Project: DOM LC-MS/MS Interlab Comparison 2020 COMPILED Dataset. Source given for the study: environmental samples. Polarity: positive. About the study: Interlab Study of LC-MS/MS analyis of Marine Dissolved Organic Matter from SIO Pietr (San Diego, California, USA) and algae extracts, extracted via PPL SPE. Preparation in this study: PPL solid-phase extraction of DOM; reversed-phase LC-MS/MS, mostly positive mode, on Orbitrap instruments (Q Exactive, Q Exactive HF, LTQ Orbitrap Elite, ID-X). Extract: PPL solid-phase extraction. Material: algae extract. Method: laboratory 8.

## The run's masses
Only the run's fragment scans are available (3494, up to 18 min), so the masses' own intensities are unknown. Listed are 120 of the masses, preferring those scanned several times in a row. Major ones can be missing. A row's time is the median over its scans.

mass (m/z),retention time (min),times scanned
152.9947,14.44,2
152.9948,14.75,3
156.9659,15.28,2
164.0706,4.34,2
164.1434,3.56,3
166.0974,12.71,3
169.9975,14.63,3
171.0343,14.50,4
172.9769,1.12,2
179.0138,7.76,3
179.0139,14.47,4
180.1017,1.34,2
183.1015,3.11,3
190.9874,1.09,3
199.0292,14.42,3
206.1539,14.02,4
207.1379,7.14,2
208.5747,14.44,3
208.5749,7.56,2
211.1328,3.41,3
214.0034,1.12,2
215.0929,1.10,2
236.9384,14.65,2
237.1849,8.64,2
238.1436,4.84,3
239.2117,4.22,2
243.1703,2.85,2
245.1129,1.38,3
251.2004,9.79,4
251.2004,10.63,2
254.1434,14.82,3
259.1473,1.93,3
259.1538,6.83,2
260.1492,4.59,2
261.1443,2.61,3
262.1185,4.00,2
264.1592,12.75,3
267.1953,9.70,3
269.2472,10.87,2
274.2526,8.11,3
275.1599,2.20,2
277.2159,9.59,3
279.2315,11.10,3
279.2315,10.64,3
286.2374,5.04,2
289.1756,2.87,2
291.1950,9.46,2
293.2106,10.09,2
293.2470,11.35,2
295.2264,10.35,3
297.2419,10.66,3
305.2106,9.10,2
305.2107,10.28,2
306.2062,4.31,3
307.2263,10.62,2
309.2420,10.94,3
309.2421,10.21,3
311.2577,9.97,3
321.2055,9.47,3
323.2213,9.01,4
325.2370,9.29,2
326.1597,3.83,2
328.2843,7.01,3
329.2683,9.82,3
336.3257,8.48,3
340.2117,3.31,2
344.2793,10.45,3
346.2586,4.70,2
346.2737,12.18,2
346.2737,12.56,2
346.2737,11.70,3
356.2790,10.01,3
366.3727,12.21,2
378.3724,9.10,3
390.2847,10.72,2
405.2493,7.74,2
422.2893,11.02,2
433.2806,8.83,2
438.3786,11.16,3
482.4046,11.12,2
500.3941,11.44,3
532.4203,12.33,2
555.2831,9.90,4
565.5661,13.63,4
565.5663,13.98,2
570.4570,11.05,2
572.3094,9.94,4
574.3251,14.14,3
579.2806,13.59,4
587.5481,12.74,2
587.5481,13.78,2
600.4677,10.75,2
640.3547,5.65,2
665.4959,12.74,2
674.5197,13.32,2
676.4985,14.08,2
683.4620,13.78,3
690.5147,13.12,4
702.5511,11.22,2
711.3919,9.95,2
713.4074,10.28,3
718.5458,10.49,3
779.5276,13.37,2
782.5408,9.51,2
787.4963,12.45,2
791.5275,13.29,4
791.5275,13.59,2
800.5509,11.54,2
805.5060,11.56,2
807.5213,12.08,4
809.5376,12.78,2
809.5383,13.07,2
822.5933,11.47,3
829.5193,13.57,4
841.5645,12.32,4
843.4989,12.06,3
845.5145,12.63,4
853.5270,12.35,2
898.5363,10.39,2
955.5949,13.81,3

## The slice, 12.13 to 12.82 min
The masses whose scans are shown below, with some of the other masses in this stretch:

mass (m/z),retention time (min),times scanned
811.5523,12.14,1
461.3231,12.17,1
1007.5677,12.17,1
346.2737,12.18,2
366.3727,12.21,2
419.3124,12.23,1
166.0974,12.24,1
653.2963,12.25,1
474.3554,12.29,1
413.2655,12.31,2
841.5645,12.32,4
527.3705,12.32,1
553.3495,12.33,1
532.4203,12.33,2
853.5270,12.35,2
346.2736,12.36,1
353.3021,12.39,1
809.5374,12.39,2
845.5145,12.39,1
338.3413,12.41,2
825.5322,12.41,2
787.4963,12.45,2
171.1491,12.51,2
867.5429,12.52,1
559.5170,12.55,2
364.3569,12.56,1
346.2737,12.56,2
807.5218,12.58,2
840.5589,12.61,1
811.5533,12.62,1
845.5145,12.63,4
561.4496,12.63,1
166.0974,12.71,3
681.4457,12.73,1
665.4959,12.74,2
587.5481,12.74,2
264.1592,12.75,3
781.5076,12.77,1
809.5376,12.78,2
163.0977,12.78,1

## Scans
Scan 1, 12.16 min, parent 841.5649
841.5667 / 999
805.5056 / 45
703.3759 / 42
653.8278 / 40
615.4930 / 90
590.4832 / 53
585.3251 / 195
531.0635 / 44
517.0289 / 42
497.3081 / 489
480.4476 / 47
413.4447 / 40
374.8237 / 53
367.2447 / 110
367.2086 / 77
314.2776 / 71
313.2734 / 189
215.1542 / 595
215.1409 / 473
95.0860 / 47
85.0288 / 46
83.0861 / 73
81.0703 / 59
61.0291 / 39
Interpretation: Ion C44H82NaO13+, likely [M+Na]+ of C44H82O13; structure open. A better scan would help confirm this. (p = 0.77).
Assigned peaks: m/z 841.5667 C44H82NaO13+ (precursor); m/z 585.3251 C28H50NaO11+; m/z 497.3081 C25H46NaO8+; m/z 313.2734 C19H37O3+; m/z 215.1409 C13H20NaO+; m/z 95.0860 C7H11+; m/z 85.0288 C4H5O2+; m/z 83.0861 C6H11+; m/z 81.0703 C6H9+; m/z 61.0291 C2H5O2+

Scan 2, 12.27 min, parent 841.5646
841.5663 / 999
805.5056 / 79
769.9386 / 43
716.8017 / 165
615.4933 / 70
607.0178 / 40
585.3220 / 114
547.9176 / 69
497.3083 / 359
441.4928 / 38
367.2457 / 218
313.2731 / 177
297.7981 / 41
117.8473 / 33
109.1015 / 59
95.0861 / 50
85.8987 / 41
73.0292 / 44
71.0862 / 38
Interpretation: Ion formula probably C44H82NaO13+. A better scan would help confirm this.

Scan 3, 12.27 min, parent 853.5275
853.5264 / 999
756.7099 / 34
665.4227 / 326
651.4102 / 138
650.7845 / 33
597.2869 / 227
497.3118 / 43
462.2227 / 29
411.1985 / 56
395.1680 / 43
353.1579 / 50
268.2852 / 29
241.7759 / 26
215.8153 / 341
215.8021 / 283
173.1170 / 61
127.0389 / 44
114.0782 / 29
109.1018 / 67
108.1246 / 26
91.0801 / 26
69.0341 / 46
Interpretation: Fragments with one fitting formula: 127.0389 C6H7O3+, 109.1018 C8H13+, 69.0341 C4H5O+.

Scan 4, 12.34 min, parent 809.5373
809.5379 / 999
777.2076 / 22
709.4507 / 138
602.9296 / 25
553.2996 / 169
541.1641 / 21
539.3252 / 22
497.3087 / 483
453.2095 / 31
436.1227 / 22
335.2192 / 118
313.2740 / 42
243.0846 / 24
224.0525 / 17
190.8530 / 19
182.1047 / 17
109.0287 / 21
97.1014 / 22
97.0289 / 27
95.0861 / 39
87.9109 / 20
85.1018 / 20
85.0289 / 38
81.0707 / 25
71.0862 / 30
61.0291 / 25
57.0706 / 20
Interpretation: Fragments with one fitting formula: 97.0289 C5H5O2+, 95.0861 C7H11+, 85.0289 C4H5O2+.

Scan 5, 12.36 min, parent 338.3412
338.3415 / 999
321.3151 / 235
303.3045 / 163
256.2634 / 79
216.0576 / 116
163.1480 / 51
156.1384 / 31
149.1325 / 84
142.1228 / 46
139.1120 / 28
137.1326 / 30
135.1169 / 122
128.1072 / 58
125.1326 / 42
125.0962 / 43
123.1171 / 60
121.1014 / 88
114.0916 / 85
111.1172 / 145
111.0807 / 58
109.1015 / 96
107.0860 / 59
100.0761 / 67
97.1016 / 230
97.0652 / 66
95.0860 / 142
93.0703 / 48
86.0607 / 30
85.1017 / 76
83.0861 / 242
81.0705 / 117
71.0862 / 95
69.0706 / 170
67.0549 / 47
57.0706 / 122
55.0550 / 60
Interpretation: Ion C22H44NO+, likely [M+H]+ of C22H43NO; structure open. (p = 0.95). Likely class: Fatty Acyls.
Assigned peaks: m/z 338.3415 C22H44NO+ (precursor); m/z 321.3151 C22H41O+ loss of NH3; m/z 303.3045 C22H39+ loss of H2O + NH3; m/z 256.2634 C16H34NO+ loss of C6H10; m/z 163.1480 C12H19+; m/z 156.1384 C9H18NO+; m/z 149.1325 C11H17+; m/z 142.1228 C8H16NO+; m/z 139.1120 C9H15O+; m/z 137.1326 C10H17+; m/z 135.1169 C10H15+; m/z 128.1072 C7H14NO+; m/z 125.1326 C9H17+; m/z 125.0962 C8H13O+; m/z 123.1171 C9H15+; m/z 121.1014 C9H13+; m/z 114.0916 C6H12NO+; m/z 111.1172 C8H15+; m/z 111.0807 C7H11O+; m/z 109.1015 C8H13+; m/z 107.0860 C8H11+; m/z 100.0761 C5H10NO+; m/z 97.1016 C7H13+; m/z 97.0652 C6H9O+; m/z 95.0860 C7H11+; m/z 93.0703 C7H9+; m/z 86.0607 C4H8NO+; m/z 85.1017 C6H13+; m/z 83.0861 C6H11+; m/z 81.0705 C6H9+; m/z 71.0862 C5H11+; m/z 69.0706 C5H9+; m/z 67.0549 C5H7+; m/z 57.0706 C4H9+; m/z 55.0550 C4H7+

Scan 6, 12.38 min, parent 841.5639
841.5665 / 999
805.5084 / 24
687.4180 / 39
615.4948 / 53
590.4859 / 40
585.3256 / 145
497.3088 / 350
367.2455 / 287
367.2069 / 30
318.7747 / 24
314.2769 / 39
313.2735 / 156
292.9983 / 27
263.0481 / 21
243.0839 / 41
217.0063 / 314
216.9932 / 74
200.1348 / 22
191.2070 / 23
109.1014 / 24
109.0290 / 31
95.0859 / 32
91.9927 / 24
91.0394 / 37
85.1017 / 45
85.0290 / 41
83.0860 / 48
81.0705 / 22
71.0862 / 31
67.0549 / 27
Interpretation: Ion C44H82NaO13+, likely [M+Na]+ of C44H82O13; structure open. (p = 0.79). Likely class: Saccharolipids.
Assigned peaks: m/z 841.5665 C44H82NaO13+ (precursor); m/z 585.3256 C28H50NaO11+; m/z 497.3088 C25H46NaO8+; m/z 367.2455 C19H36NaO5+; m/z 367.2069 C27H27O+; m/z 313.2735 C19H37O3+; m/z 243.0839 C9H16NaO6+; m/z 109.1014 C8H13+; m/z 109.0290 C6H5O2+; m/z 95.0859 C7H11+; m/z 91.0394 C3H7O3+; m/z 85.1017 C6H13+; m/z 85.0290 C4H5O2+; m/z 83.0860 C6H11+; m/z 81.0705 C6H9+; m/z 71.0862 C5H11+; m/z 67.0549 C5H7+

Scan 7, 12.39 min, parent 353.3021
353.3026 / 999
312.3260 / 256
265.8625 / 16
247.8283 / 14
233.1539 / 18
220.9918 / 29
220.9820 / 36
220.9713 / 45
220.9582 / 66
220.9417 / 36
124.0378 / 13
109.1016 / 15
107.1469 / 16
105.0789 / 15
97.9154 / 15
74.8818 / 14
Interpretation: Ion formula probably C20H42NaO3+. Another ion of the same compound would help confirm this.

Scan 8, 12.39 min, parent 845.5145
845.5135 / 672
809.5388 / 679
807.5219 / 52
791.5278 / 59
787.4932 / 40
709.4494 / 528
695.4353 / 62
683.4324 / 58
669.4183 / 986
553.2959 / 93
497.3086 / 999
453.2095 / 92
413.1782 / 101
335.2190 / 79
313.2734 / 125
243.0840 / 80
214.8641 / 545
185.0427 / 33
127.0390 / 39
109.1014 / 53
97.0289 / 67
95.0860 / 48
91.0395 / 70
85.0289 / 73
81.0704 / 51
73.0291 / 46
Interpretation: Mass differences fit HCl to 809.5388. Fragments with one fitting formula: 109.1014 C8H13+, 97.0289 C5H5O2+, 91.0395 C3H7O3+, 85.0289 C4H5O2+, 81.0704 C6H9+.

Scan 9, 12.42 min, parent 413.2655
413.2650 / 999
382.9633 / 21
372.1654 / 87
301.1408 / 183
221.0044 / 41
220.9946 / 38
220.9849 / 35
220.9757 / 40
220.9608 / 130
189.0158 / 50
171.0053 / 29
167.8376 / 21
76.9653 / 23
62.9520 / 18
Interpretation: Tentatively Diisooctyl phthalate, CC(C)CCCCCOC(=O)c1ccccc1C(=O)OCCCCCC(C)C or a related isomer (C24H38O4, [M+Na]+).

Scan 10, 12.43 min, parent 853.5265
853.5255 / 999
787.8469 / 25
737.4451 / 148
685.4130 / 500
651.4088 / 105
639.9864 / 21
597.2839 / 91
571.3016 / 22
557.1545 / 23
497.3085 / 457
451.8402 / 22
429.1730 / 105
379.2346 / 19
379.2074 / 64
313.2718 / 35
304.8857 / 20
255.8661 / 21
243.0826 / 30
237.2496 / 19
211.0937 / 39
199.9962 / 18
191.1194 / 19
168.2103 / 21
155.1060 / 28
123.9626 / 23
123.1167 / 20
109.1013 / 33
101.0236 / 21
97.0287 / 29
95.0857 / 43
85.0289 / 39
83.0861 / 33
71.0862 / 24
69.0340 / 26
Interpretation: Fragments with one fitting formula: 109.1013 C8H13+, 97.0287 C5H5O2+, 95.0857 C7H11+, 85.0289 C4H5O2+, 83.0861 C6H11+, 69.0340 C4H5O+.

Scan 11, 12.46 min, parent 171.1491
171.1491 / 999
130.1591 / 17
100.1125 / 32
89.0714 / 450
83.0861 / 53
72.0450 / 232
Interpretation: Ion C9H19N2O+, likely [M+H]+ of C9H18N2O; structure open. (p = 0.90).
Assigned peaks: m/z 171.1491 C9H19N2O+ (precursor); m/z 100.1125 C6H14N+ loss of C3H5NO; m/z 89.0714 C3H9N2O+ loss of C6H10; m/z 83.0861 C6H11+ loss of C3H8N2O; m/z 72.0450 C3H6NO+ loss of C6H13N
Ranked candidates for C9H18N2O [M+H]+: 3-Cyclohexyl-1,1-dimethylurea, CN(C)C(=O)NC1CCCCC1 0.28; none of these 0.72

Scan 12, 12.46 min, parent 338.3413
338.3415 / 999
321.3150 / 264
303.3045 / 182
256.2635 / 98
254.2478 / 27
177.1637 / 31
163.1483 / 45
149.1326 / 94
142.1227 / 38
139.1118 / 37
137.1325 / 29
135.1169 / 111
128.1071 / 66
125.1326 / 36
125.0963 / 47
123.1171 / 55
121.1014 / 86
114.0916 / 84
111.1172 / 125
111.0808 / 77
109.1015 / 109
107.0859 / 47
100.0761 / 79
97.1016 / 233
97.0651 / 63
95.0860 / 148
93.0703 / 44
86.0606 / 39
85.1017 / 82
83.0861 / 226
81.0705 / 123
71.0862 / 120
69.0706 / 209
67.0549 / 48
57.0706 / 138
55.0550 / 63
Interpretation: Ion C22H44NO+, likely [M+H]+ of C22H43NO; structure open. (p = 0.95). Likely class: Fatty Acyls.
Assigned peaks: m/z 338.3415 C22H44NO+ (precursor); m/z 321.3150 C22H41O+ loss of NH3; m/z 303.3045 C22H39+ loss of H2O + NH3; m/z 256.2635 C16H34NO+ loss of C6H10; m/z 254.2478 C16H32NO+ loss of C6H12; m/z 177.1637 C13H21+; m/z 163.1483 C12H19+; m/z 149.1326 C11H17+; m/z 142.1227 C8H16NO+; m/z 139.1118 C9H15O+; m/z 137.1325 C10H17+; m/z 135.1169 C10H15+; m/z 128.1071 C7H14NO+; m/z 125.1326 C9H17+; m/z 125.0963 C8H13O+; m/z 123.1171 C9H15+; m/z 121.1014 C9H13+; m/z 114.0916 C6H12NO+; m/z 111.1172 C8H15+; m/z 111.0808 C7H11O+; m/z 109.1015 C8H13+; m/z 107.0859 C8H11+; m/z 100.0761 C5H10NO+; m/z 97.1016 C7H13+; m/z 97.0651 C6H9O+; m/z 95.0860 C7H11+; m/z 93.0703 C7H9+; m/z 86.0606 C4H8NO+; m/z 85.1017 C6H13+; m/z 83.0861 C6H11+; m/z 81.0705 C6H9+; m/z 71.0862 C5H11+; m/z 69.0706 C5H9+; m/z 67.0549 C5H7+; m/z 57.0706 C4H9+; m/z 55.0550 C4H7+

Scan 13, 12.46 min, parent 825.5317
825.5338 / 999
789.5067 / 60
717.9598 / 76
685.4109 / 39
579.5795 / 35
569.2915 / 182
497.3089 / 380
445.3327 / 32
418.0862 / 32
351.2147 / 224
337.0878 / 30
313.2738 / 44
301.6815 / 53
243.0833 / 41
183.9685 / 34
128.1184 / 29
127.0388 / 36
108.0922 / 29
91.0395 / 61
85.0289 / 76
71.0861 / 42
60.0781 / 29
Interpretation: Fragments with one fitting formula: 128.1184 C6H14N3+, 127.0388 C6H7O3+, 91.0395 C3H7O3+, 85.0289 C4H5O2+, 71.0861 C5H11+.

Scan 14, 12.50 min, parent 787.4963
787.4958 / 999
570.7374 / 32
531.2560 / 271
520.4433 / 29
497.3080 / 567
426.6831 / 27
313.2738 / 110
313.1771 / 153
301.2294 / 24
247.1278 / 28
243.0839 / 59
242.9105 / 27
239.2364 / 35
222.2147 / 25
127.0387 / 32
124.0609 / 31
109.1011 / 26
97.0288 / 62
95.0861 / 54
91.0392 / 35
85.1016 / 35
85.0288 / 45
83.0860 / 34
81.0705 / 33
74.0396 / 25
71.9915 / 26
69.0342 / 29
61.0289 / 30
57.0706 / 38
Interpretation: Ion C43H72NaO11+, likely [M+Na]+ of C43H72O11; structure open. (p = 0.82).
Assigned peaks: m/z 787.4958 C43H72NaO11+ (precursor); m/z 531.2560 C27H40NaO9+; m/z 497.3080 C25H46NaO8+; m/z 313.2738 C19H37O3+; m/z 313.1771 C18H26NaO3+; m/z 243.0839 C9H16NaO6+; m/z 239.2364 C16H31O+; m/z 127.0387 C6H7O3+; m/z 109.1011 C8H13+; m/z 97.0288 C5H5O2+; m/z 95.0861 C7H11+; m/z 91.0392 C3H7O3+; m/z 85.1016 C6H13+; m/z 85.0288 C4H5O2+; m/z 83.0860 C6H11+; m/z 81.0705 C6H9+; m/z 69.0342 C4H5O+; m/z 61.0289 C2H5O2+; m/z 57.0706 C4H9+

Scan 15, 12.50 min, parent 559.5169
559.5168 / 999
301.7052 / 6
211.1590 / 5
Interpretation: Ion formula C34H68N2NaO2+; adduct and structure open. Another ion of the same compound would help confirm this.

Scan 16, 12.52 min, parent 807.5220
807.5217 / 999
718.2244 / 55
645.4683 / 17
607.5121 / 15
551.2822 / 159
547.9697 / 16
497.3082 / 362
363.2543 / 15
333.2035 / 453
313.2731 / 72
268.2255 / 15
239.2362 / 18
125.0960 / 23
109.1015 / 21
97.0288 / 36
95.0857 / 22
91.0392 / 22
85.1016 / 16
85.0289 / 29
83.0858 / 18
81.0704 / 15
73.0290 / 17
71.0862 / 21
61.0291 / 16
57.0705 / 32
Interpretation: Ion formula probably C43H76NaO12+. (p = 0.69).
Assigned peaks: m/z 807.5217 C43H76NaO12+ (precursor); m/z 551.2822 C27H44NaO10+; m/z 497.3082 C25H46NaO8+; m/z 333.2035 C18H30NaO4+; m/z 125.0960 C8H13O+; m/z 109.1015 C8H13+; m/z 97.0288 C5H5O2+; m/z 95.0857 C7H11+; m/z 91.0392 C3H7O3+; m/z 85.0289 C4H5O2+; m/z 71.0862 C5H11+; m/z 57.0705 C4H9+

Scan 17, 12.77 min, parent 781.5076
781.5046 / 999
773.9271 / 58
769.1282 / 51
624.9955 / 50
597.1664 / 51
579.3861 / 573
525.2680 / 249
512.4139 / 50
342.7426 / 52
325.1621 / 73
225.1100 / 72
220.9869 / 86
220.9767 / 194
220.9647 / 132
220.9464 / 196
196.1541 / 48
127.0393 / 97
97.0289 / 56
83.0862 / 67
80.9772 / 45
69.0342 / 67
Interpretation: Fragments with one fitting formula: 127.0393 C6H7O3+, 97.0289 C5H5O2+.

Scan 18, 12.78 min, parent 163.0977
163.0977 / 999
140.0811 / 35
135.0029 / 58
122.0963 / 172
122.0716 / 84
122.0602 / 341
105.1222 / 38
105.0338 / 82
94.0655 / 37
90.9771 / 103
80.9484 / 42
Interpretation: Ion formula C8H11N4+; adduct and structure open. A better scan would help confirm this.

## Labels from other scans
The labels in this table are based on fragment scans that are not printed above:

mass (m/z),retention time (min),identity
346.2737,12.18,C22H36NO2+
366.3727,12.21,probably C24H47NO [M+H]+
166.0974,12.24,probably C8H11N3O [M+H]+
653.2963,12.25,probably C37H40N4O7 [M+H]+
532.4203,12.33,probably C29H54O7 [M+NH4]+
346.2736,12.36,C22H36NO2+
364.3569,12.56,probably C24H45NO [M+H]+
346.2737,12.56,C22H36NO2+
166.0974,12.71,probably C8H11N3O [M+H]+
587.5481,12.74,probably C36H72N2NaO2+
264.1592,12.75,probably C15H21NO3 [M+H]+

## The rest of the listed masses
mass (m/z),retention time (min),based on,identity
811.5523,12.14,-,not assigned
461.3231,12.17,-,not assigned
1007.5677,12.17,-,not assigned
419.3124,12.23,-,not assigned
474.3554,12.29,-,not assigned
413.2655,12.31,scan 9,"tentatively Diisooctyl phthalate or an isomer, C24H38O4 [M+Na]+, usually a lab contaminant"
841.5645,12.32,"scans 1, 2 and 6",probably C44H82O13 [M+Na]+
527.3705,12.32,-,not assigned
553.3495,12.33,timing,probably [M+K]+ of the molecule that gives 532.4203 (C29H54O7)
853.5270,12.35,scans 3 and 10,not assigned
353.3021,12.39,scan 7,tentatively C20H42NaO3+
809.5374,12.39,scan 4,not assigned
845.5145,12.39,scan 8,not assigned
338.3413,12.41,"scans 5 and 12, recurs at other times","probably C22H43NO [M+H]+ (perhaps background, or a peak's tail)"
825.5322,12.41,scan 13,not assigned
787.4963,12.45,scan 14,probably C43H72O11 [M+Na]+
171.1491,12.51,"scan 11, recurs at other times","probably C9H18N2O [M+H]+ (perhaps background, or a peak's tail)"
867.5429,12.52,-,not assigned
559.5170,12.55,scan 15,probably C34H68N2NaO2+
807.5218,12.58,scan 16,tentatively C43H76NaO12+
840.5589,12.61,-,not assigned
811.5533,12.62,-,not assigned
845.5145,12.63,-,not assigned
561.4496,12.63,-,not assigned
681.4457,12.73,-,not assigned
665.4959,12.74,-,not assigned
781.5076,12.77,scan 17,not assigned
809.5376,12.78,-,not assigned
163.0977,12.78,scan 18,probably C8H11N4+

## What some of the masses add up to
- At 12.33 min, 2 masses probably come from one molecule, C29H54O7: 532.4203 [M+NH4]+ and 553.3495 [M+K]+.